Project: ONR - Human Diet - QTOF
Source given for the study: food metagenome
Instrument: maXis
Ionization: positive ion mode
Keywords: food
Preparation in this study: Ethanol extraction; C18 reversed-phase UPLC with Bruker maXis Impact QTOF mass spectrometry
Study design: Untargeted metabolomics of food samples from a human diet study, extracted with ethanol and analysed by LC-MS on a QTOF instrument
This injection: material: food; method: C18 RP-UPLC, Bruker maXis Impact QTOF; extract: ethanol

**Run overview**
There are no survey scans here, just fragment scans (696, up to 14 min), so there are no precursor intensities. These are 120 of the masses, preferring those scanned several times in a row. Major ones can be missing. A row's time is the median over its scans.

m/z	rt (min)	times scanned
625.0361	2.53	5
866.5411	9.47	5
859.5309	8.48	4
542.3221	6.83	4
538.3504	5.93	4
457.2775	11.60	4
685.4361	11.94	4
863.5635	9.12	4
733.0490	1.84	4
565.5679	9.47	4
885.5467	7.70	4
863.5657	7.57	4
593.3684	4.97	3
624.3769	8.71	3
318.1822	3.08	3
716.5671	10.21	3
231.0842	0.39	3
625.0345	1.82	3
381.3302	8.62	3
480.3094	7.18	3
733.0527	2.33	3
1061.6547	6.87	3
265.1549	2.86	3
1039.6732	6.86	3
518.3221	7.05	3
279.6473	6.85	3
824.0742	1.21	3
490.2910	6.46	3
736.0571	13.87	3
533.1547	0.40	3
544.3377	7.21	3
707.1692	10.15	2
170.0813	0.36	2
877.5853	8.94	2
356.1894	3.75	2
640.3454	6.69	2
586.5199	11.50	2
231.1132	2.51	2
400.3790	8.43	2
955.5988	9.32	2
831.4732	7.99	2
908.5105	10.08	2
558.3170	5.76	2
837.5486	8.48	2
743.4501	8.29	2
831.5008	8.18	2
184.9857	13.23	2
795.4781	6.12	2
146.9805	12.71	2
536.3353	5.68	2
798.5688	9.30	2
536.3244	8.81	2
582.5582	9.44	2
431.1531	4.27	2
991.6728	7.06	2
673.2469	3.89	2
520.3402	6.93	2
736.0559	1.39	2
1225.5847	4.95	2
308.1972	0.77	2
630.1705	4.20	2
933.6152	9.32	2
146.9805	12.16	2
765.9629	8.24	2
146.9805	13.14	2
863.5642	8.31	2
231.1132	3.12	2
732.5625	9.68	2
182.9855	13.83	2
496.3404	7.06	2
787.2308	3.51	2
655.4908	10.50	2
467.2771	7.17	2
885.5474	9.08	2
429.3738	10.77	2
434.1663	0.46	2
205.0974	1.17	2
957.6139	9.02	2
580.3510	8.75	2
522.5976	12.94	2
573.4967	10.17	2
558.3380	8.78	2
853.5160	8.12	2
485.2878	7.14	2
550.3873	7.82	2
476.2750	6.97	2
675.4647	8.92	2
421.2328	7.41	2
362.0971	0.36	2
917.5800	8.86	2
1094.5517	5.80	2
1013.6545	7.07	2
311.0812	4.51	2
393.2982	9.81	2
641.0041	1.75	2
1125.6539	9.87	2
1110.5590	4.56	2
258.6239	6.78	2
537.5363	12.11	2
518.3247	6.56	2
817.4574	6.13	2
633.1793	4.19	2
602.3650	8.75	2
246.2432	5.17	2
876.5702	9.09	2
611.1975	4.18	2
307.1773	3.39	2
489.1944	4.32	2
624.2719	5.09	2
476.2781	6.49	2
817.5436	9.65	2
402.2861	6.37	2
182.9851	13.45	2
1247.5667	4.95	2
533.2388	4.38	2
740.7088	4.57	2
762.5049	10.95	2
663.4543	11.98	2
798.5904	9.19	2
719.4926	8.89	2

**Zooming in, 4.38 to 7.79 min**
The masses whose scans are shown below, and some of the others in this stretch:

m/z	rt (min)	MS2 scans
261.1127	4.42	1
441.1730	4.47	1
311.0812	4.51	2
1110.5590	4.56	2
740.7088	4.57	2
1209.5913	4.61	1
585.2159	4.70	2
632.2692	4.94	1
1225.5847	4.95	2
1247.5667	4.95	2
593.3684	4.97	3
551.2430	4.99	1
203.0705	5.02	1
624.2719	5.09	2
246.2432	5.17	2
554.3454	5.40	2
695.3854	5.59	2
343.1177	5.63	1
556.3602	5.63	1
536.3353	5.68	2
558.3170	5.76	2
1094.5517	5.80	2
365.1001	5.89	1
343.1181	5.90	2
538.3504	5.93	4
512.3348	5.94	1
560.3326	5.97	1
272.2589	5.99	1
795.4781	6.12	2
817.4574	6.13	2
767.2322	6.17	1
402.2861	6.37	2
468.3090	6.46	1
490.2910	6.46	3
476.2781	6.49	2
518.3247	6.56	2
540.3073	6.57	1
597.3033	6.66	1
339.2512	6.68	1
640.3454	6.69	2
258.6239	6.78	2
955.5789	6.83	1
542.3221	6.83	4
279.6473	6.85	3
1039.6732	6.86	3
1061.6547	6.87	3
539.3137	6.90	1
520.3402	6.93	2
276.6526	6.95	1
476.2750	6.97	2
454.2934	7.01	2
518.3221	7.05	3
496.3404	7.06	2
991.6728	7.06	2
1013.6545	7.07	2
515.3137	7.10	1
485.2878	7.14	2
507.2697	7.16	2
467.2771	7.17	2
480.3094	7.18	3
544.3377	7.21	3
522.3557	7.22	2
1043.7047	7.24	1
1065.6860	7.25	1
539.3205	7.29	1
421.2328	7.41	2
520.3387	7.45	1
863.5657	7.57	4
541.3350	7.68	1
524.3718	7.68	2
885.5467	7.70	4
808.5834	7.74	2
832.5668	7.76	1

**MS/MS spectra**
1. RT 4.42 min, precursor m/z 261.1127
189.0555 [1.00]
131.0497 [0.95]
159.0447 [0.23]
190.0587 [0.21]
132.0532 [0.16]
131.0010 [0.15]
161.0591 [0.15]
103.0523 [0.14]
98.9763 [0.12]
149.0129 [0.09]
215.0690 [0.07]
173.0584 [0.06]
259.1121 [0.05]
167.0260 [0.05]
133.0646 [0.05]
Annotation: Tentative formulas, best first: C15H17O4+ 0.85. Under C15H17O4+: assigned product ions: 189.0555 C11H9O3+, 161.0591 C10H9O2+, 159.0447 C10H7O2+, 133.0646 C9H9O+, 131.0497 C9H7O+. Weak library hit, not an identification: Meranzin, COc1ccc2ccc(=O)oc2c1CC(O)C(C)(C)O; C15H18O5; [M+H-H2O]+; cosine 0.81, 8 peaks.

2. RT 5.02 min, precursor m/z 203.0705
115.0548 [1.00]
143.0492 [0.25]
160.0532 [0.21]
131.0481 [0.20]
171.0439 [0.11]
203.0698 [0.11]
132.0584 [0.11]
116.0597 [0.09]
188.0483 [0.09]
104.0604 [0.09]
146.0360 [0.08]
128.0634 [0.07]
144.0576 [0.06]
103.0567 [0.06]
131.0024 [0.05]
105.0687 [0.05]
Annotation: Ion formula probably C12H11O3+. The call may need more than this one scan.
Possible structures for C12H12O4 [M+H-H2O]+ (probability): Feruperic acid, COc1cc(C=CC=CC(=O)O)ccc1O (0.07); Niveoglaucin A, COc1c(O)cccc1C=CC=CC(=O)O (0.03); not listed (0.90)
Peak formulas, by exact mass: 115.0548 C9H7+ (loss of C3H4O3); 143.0492 C10H7O+ (loss of C2H4O2); 160.0532 C10H8O2+•; 171.0439 C11H7O2+ (loss of CH4O); 203.0698 precursor

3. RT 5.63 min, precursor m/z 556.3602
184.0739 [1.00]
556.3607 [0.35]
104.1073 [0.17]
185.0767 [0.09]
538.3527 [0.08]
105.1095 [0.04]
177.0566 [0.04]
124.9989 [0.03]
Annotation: A weak lead: LPC 18:0;O2, C26H54NO9P, [M+H]+.
Peak formulas, by exact mass: 104.1073 C5H14NO+; 184.0739 C5H15NO4P+; 538.3527 C26H53NO8P+ (loss of H2O); 556.3607 precursor

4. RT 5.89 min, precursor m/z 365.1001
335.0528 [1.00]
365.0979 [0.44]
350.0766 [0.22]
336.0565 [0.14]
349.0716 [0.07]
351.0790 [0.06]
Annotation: [M+Na]+ of C19H18O6; a weak lead is 6-Demethoxytangeretin, COc1ccc(-c2cc(=O)c3c(OC)cc(OC)c(OC)c3o2)cc1 or something close to it. Likely class: Flavonoids.
Peak formulas, by exact mass: 335.0528 C17H12NaO6+ (loss of C2H6); 350.0766 C18H15NaO6+•; 365.0979 precursor

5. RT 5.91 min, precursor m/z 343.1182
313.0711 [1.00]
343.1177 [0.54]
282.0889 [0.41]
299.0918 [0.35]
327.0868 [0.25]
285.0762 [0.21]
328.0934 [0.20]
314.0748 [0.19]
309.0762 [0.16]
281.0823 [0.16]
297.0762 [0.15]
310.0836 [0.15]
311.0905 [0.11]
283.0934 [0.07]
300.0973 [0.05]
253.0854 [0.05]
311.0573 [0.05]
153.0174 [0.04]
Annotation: Elutes with scan 4, and together they fit one molecule, C19H18O6, as [M+Na]+ there and [M+H]+ here. From this scan alone: Level 2: Scutellarein tetramethyl ether | C19H18O6 | [M+H]+ | COc1ccc(-c2cc(=O)c3c(OC)c(OC)c(OC)cc3o2)cc1.
Peak formulas, by exact mass: 281.0823 C17H13O4+ (loss of C2H6O2); 282.0889 C17H14O4+•; 285.0762 C16H13O5+ (loss of C3H6O); 297.0762 C17H13O5+ (loss of C2H6O); 299.0918 C17H15O5+ (loss of C2H4O); 309.0762 C18H13O5+; 310.0836 C18H14O5+•; 313.0711 C17H13O6+ (loss of C2H6); 327.0868 C18H15O6+ (loss of CH4); 343.1177 precursor

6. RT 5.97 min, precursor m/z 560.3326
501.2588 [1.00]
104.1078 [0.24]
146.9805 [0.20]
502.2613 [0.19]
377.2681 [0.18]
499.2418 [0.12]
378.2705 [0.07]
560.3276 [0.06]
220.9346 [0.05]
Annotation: Ion C26H52NNaO8P+, likely [M+Na]+ of C26H52NO8P; structure open. Likely class: Glycerophospholipids.
Peak formulas, by exact mass: 104.1078 C5H14NO+; 501.2588 C23H43NaO8P+ (loss of C3H9N); 560.3276 precursor

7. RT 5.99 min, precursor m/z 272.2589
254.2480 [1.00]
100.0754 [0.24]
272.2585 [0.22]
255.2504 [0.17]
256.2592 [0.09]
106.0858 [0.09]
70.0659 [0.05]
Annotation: Ion C16H34NO2+, likely [M+H]+ of C16H33NO2; structure open.
Possible structures for C16H33NO2 [M+H]+ (probability): CCCCCCCCCCCCN1CCOC(O)C1 (in silico) (0.11); not listed (0.89)
Peak formulas, by exact mass: 70.0659 C4H8N+; 100.0754 C5H10NO+; 106.0858 C4H12NO2+; 254.2480 C16H32NO+ (loss of H2O); 272.2585 precursor

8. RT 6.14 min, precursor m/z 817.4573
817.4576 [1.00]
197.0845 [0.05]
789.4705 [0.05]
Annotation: Ion C41H62N8NaO8+, likely [M+Na]+ of C41H62N8O8; structure open. Likely class: Carboxylic acids and derivatives. This ion alone may not settle the call.
Peak formulas, by exact mass: 197.0845 C13H11NO+•; 817.4576 precursor

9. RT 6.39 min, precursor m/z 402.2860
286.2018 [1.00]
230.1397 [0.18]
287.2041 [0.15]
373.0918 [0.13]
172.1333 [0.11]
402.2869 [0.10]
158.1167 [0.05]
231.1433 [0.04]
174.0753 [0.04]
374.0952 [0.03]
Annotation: Low-mass fragments fit 172.1333 C9H18NO2+. Tentative formulas, best first: C21H40NO6+ 0.30. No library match.

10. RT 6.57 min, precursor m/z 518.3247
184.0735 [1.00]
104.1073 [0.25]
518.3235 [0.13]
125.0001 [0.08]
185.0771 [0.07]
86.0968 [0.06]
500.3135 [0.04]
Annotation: lysophosphatidylcholine; LPC 18:3; C26H48NO7P; [M+H]+.
Peak formulas, by exact mass: 86.0968 C5H12N+; 104.1073 C5H14NO+; 125.0001 C2H6O4P+; 184.0735 C5H15NO4P+; 500.3135 C26H47NO6P+ (loss of H2O); 518.3235 precursor

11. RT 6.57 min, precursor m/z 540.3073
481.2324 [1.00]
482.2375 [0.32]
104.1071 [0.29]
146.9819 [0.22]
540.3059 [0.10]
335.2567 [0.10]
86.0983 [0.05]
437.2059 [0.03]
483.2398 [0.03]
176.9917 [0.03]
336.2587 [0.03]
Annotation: Appears at about the same time as scan 10, and the two masses fit one molecule, C26H48NO7P, as [M+H]+ there and [M+Na]+ here. That would make the ion C26H48NNaO7P+.
Peak formulas, by exact mass: 104.1071 C5H14NO+; 146.9819 C2H5NaO4P+; 335.2567 C19H36NaO3+; 481.2324 C23H39NaO7P+ (loss of C3H9N); 540.3059 precursor

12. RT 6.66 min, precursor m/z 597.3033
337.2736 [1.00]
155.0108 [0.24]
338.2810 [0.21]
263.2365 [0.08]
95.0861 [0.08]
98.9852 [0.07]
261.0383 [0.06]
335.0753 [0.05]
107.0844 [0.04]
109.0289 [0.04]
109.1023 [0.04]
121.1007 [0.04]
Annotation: A weak lead: LPI 18:2, C27H49O12P, [M+H]+.
Peak formulas, by exact mass: 95.0861 C7H11+; 98.9852 H4O4P+; 155.0108 C3H8O5P+; 261.0383 C6H14O9P+; 263.2365 C18H31O+; 335.0753 C9H20O11P+; 337.2736 C21H37O3+

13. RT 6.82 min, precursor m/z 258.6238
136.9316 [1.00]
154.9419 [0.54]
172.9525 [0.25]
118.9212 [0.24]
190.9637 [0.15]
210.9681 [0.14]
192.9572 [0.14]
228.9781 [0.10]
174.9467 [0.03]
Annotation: Likely inorganic or metal-containing ion.

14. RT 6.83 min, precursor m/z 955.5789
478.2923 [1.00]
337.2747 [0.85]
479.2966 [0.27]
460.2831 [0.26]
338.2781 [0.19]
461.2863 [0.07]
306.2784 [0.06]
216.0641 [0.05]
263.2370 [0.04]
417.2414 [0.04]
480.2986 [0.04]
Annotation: Ion formula probably C46H89N2O14P2+. Likely class: Glycerophospholipids.
Peak formulas, by exact mass: 216.0641 C5H15NO6P+; 263.2370 C18H31O+; 337.2747 C21H37O3+; 417.2414 C21H38O6P+; 460.2831 C23H43NO6P+

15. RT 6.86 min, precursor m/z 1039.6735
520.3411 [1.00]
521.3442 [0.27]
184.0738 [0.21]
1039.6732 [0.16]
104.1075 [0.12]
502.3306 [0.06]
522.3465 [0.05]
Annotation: Ion formula probably C52H101N2O14P2+. Some main peaks are unassigned, so the spectrum may be mixed.

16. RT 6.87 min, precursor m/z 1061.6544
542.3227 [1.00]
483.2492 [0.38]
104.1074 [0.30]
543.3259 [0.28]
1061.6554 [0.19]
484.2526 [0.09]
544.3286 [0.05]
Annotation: Ion formula probably C52H100N2NaO14P2+. Some main peaks are unassigned, so the spectrum may be mixed.

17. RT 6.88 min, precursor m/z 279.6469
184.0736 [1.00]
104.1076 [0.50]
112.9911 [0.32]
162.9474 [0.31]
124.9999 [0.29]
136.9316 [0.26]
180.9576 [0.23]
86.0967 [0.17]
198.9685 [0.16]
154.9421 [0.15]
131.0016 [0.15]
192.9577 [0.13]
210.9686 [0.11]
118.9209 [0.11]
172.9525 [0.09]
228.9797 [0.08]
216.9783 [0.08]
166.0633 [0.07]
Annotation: No formula scored well. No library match.

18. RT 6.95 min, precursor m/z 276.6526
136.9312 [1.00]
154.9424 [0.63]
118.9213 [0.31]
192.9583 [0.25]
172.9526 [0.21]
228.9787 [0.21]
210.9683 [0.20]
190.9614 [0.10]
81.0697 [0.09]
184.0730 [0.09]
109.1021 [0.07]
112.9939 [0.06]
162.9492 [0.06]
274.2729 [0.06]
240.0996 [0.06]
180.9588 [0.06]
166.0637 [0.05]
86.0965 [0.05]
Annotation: Likely inorganic or metal-containing ion.

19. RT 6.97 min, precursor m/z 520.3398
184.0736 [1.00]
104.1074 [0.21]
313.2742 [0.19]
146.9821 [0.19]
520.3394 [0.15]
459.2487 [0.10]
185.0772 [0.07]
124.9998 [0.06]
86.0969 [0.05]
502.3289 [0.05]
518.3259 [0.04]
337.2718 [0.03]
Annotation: A weak lead: LPC 18:2, C26H50NO7P, [M+H]+.
Peak formulas, by exact mass: 86.0969 C5H12N+; 104.1074 C5H14NO+; 124.9998 C2H6O4P+; 184.0736 C5H15NO4P+; 313.2742 C19H37O3+; 502.3289 C26H49NO6P+ (loss of H2O); 520.3394 precursor

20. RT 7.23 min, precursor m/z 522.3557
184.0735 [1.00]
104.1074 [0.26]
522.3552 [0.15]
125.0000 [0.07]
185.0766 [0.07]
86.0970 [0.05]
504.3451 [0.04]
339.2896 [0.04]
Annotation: LPC 18:1, C26H52NO7P, [M+H]+; lysophosphatidylcholine by its class-specific fragments.
Peak formulas, by exact mass: 86.0970 C5H12N+; 104.1074 C5H14NO+; 125.0000 C2H6O4P+; 184.0735 C5H15NO4P+; 504.3451 C26H51NO6P+ (loss of H2O); 522.3552 precursor

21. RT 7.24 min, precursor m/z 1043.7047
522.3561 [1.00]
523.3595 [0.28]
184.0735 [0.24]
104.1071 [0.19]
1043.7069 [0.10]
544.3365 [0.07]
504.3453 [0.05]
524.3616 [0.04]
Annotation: Comes out with scan 20, and the two masses fit one molecule, C26H52NO7P, as [M+H]+ there and [2M+H]+ here. So this ion is probably C52H105N2O14P2+.

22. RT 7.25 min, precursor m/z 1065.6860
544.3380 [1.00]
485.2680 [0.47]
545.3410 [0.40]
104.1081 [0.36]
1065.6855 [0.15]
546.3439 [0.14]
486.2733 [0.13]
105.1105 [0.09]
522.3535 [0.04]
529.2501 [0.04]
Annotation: Comes out with scan 20, and together they fit one molecule, C26H52NO7P, as [M+H]+ there and [2M+Na]+ here. So this ion is probably C52H104N2NaO14P2+.

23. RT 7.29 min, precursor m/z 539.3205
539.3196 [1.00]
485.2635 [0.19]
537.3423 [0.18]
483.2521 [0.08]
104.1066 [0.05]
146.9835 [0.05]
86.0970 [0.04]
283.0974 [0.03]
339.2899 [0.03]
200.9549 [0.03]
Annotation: Low-mass fragments fit 104.1066 C5H14NO+, 86.0970 C5H12N+. No formula scored well. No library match.

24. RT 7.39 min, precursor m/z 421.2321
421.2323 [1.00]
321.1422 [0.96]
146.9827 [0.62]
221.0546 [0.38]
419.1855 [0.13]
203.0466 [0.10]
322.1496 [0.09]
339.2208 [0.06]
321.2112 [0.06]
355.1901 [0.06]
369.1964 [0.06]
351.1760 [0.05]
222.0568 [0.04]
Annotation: The ion is C18H39NaO7P+. This scan alone may not settle the call.

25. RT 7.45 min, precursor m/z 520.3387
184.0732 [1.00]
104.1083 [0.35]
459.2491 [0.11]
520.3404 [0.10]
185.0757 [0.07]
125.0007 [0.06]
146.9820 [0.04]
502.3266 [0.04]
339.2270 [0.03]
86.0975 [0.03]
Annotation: Ion C26H51NO7P+, likely [M+H]+ of C26H50NO7P; structure open. Likely class: Glycerophospholipids.
Peak formulas, by exact mass: 125.0007 C2H6O4P+; 184.0732 C5H15NO4P+; 520.3404 precursor

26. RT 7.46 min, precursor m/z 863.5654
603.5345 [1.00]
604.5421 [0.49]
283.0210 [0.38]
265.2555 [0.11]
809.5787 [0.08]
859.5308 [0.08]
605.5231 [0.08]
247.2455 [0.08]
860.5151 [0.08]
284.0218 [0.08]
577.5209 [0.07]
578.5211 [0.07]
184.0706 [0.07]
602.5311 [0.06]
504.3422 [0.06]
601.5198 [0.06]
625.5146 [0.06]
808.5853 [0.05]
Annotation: Ion C45H84O13P+, likely [M+H]+ of C45H83O13P; structure open.
Peak formulas, by exact mass: 283.0210 C8H12O9P+; 577.5209 C37H69O4+; 601.5198 C39H69O4+; 603.5345 C39H71O4+; 604.5421 C39H72O4+•

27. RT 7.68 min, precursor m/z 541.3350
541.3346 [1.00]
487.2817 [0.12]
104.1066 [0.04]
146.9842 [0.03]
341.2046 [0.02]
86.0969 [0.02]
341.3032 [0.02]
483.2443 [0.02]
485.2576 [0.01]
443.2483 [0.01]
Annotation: Low-mass fragments fit 104.1066 C5H14NO+, 86.0969 C5H12N+. No formula scored well. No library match.

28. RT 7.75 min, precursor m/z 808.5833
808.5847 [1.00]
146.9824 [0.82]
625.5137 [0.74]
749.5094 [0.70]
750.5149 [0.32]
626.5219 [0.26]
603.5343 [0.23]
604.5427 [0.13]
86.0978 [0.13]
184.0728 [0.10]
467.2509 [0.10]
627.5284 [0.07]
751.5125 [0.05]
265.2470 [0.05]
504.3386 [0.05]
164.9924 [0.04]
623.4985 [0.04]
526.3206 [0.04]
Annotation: Ion C44H84NNaO8P+, likely [M+Na]+ of C44H84NO8P; structure open.
Peak formulas, by exact mass: 146.9824 C2H5NaO4P+; 164.9924 C2H7NaO5P+; 749.5094 C41H75NaO8P+ (loss of C3H9N); 808.5847 precursor

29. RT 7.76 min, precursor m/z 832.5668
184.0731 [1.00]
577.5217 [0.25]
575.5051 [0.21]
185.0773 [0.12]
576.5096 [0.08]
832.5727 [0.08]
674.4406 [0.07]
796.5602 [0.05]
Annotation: [M+H]+ of C44H82NO11P; a weak lead is CCCCCCC=CCCCCCCCC(=O)OCC(COP(=O)([O-])OCC[N+](C)(C)C)OC(=O)CCCCCCC1C(O)CC(O)C1C=CC(O)CCCCC or something close to it.
Peak formulas, by exact mass: 184.0731 C5H15NO4P+; 575.5051 C37H67O4+; 577.5217 C37H69O4+; 674.4406 C35H65NO9P+; 832.5727 precursor

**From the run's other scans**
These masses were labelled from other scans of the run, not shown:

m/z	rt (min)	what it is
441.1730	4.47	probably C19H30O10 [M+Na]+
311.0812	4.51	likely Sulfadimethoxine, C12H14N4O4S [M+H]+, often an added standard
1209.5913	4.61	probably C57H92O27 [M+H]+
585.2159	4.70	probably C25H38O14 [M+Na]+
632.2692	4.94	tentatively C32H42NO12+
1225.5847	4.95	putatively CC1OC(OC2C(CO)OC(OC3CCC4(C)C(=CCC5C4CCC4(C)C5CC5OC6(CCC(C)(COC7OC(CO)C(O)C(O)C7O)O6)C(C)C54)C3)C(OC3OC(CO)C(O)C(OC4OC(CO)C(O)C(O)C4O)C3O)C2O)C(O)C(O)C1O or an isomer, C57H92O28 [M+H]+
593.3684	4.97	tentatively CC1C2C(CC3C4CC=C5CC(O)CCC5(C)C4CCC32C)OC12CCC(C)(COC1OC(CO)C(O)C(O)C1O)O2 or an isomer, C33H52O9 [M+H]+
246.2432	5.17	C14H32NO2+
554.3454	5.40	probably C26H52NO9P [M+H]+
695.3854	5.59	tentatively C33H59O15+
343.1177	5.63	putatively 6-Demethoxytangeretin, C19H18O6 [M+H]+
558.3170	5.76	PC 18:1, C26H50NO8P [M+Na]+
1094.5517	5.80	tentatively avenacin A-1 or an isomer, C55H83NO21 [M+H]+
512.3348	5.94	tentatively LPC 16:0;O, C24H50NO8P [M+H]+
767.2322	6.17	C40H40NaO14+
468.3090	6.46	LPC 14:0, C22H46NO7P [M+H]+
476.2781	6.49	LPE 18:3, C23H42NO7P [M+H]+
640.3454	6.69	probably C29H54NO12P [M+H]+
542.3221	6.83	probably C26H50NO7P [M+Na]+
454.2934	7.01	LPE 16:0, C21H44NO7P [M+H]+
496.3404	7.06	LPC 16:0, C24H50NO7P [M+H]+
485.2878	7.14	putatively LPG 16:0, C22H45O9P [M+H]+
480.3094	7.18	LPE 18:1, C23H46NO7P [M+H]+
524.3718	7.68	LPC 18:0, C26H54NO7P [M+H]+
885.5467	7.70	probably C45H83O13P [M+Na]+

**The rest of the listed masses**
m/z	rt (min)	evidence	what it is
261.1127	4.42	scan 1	not assigned
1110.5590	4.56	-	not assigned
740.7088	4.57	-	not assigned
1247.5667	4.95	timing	probably [M+Na]+ of the molecule that gives 1225.5847 (C57H92O28)
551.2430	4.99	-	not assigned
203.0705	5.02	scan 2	tentatively C12H11O3+
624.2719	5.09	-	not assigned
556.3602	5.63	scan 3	tentatively LPC 18:0;O2, C26H54NO9P [M+H]+
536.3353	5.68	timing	probably [M+H]+ of the molecule that gives 558.3170 (PC 18:1)
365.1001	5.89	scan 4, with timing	tentatively 6-Demethoxytangeretin or an isomer, C19H18O6 [M+Na]+, though it may just be [M+Na]+ of the molecule that gives 343.1181 (putatively Scutellarein tetramethyl ether)
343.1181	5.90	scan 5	putatively Scutellarein tetramethyl ether, C19H18O6 [M+H]+
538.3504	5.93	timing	probably [M+H]+ of the molecule that gives 560.3326 (C26H52NO8P)
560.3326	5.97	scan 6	probably C26H52NO8P [M+Na]+
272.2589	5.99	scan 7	probably C16H33NO2 [M+H]+
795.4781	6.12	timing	probably [M+H]+ of the molecule that gives 817.4574 (C41H62N8O8)
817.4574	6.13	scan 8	probably C41H62N8O8 [M+Na]+
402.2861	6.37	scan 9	not assigned
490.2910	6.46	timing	probably [M+Na]+ of the molecule that gives 468.3090 (LPC 14:0)
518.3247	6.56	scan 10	LPC 18:3, C26H48NO7P [M+H]+
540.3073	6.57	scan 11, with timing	probably [M+Na]+ of the molecule that gives 518.3247 (LPC 18:3)
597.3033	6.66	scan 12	tentatively LPI 18:2, C27H49O12P [M+H]+
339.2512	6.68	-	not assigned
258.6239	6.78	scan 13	probably an inorganic or metal-containing ion
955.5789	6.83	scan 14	tentatively C46H89N2O14P2+
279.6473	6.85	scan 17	not assigned
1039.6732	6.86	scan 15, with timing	probably [2M+H]+ of the molecule that gives 520.3402 (tentatively LPC 18:2)
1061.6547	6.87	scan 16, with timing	probably [2M+Na]+ of the molecule that gives 520.3402 (tentatively LPC 18:2)
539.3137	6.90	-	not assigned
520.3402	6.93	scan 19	tentatively LPC 18:2, C26H50NO7P [M+H]+
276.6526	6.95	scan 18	probably an inorganic or metal-containing ion
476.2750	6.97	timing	probably [M+Na]+ of the molecule that gives 454.2934 (LPE 16:0)
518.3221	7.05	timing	probably [M+Na]+ of the molecule that gives 496.3404 (LPC 16:0)
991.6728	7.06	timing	probably [2M+H]+ of the molecule that gives 496.3404 (LPC 16:0)
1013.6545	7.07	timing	probably [2M+Na]+ of the molecule that gives 496.3404 (LPC 16:0)
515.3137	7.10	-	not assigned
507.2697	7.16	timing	probably [M+Na]+ of the molecule that gives 485.2878 (putatively LPG 16:0)
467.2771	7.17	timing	probably [M+H-H2O]+ of the molecule that gives 485.2878 (putatively LPG 16:0)
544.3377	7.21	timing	probably [M+Na]+ of the molecule that gives 522.3557 (LPC 18:1)
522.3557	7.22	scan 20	LPC 18:1, C26H52NO7P [M+H]+
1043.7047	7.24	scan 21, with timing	probably [2M+H]+ of the molecule that gives 522.3557 (LPC 18:1)
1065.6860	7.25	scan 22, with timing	probably [2M+Na]+ of the molecule that gives 522.3557 (LPC 18:1)
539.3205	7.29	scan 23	not assigned
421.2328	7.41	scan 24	probably C18H39NaO7P+
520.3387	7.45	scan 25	probably C26H50NO7P [M+H]+
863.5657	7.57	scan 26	probably C45H83O13P [M+H]+
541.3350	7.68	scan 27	not assigned
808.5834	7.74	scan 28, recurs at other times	probably C44H84NO8P [M+Na]+ (perhaps background, or a peak's tail)
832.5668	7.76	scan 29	tentatively CCCCCCC=CCCCCCCCC(=O)OCC(COP(=O)([O-])OCC[N+](C)(C)C)OC(=O)CCCCCCC1C(O)CC(O)C1C=CC(O)CCCCC or an isomer, C44H82NO11P [M+H]+

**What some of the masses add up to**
- At 4.95 min, 2 masses probably come from one molecule, putatively CC1OC(OC2C(CO)OC(OC3CCC4(C)C(=CCC5C4CCC4(C)C5CC5OC6(CCC(C)(COC7OC(CO)C(O)C(O)C7O)O6)C(C)C54)C3)C(OC3OC(CO)C(O)C(OC4OC(CO)C(O)C(O)C4O)C3O)C2O)C(O)C(O)C1O or an isomer (C57H92O28): 1225.5847 [M+H]+ and 1247.5667 [M+Na]+.
- At 5.76 min, 2 masses probably come from one molecule, PC 18:1 (C26H50NO8P): 558.3170 [M+Na]+ and 536.3353 [M+H]+.
- At 5.97 min, 2 masses probably come from one molecule, C26H52NO8P: 560.3326 [M+Na]+ and 538.3504 [M+H]+.
- At 6.13 min, 2 masses probably come from one molecule, C41H62N8O8: 817.4574 [M+Na]+ and 795.4781 [M+H]+.
- At 6.46 min, 2 masses probably come from one molecule, LPC 14:0 (C22H46NO7P): 468.3090 [M+H]+ and 490.2910 [M+Na]+.
- At 6.56 min, 2 masses probably come from one molecule, LPC 18:3 (C26H48NO7P): 518.3247 [M+H]+ and 540.3073 [M+Na]+.
- At 6.93 min, 3 masses probably come from one molecule, tentatively LPC 18:2 (C26H50NO7P): 520.3402 [M+H]+, 1039.6732 [2M+H]+ and 1061.6547 [2M+Na]+.
- At 7.01 min, 2 masses probably come from one molecule, LPE 16:0 (C21H44NO7P): 454.2934 [M+H]+ and 476.2750 [M+Na]+.
- At 7.06 min, 4 masses probably come from one molecule, LPC 16:0 (C24H50NO7P): 496.3404 [M+H]+, 518.3221 [M+Na]+, 991.6728 [2M+H]+ and 1013.6545 [2M+Na]+.
- At 7.14 min, 3 masses probably come from one molecule, putatively LPG 16:0 (C22H45O9P): 485.2878 [M+H]+, 507.2697 [M+Na]+ and 467.2771 [M+H-H2O]+.
- At 7.22 min, 4 masses probably come from one molecule, LPC 18:1 (C26H52NO7P): 522.3557 [M+H]+, 544.3377 [M+Na]+, 1043.7047 [2M+H]+ and 1065.6860 [2M+Na]+.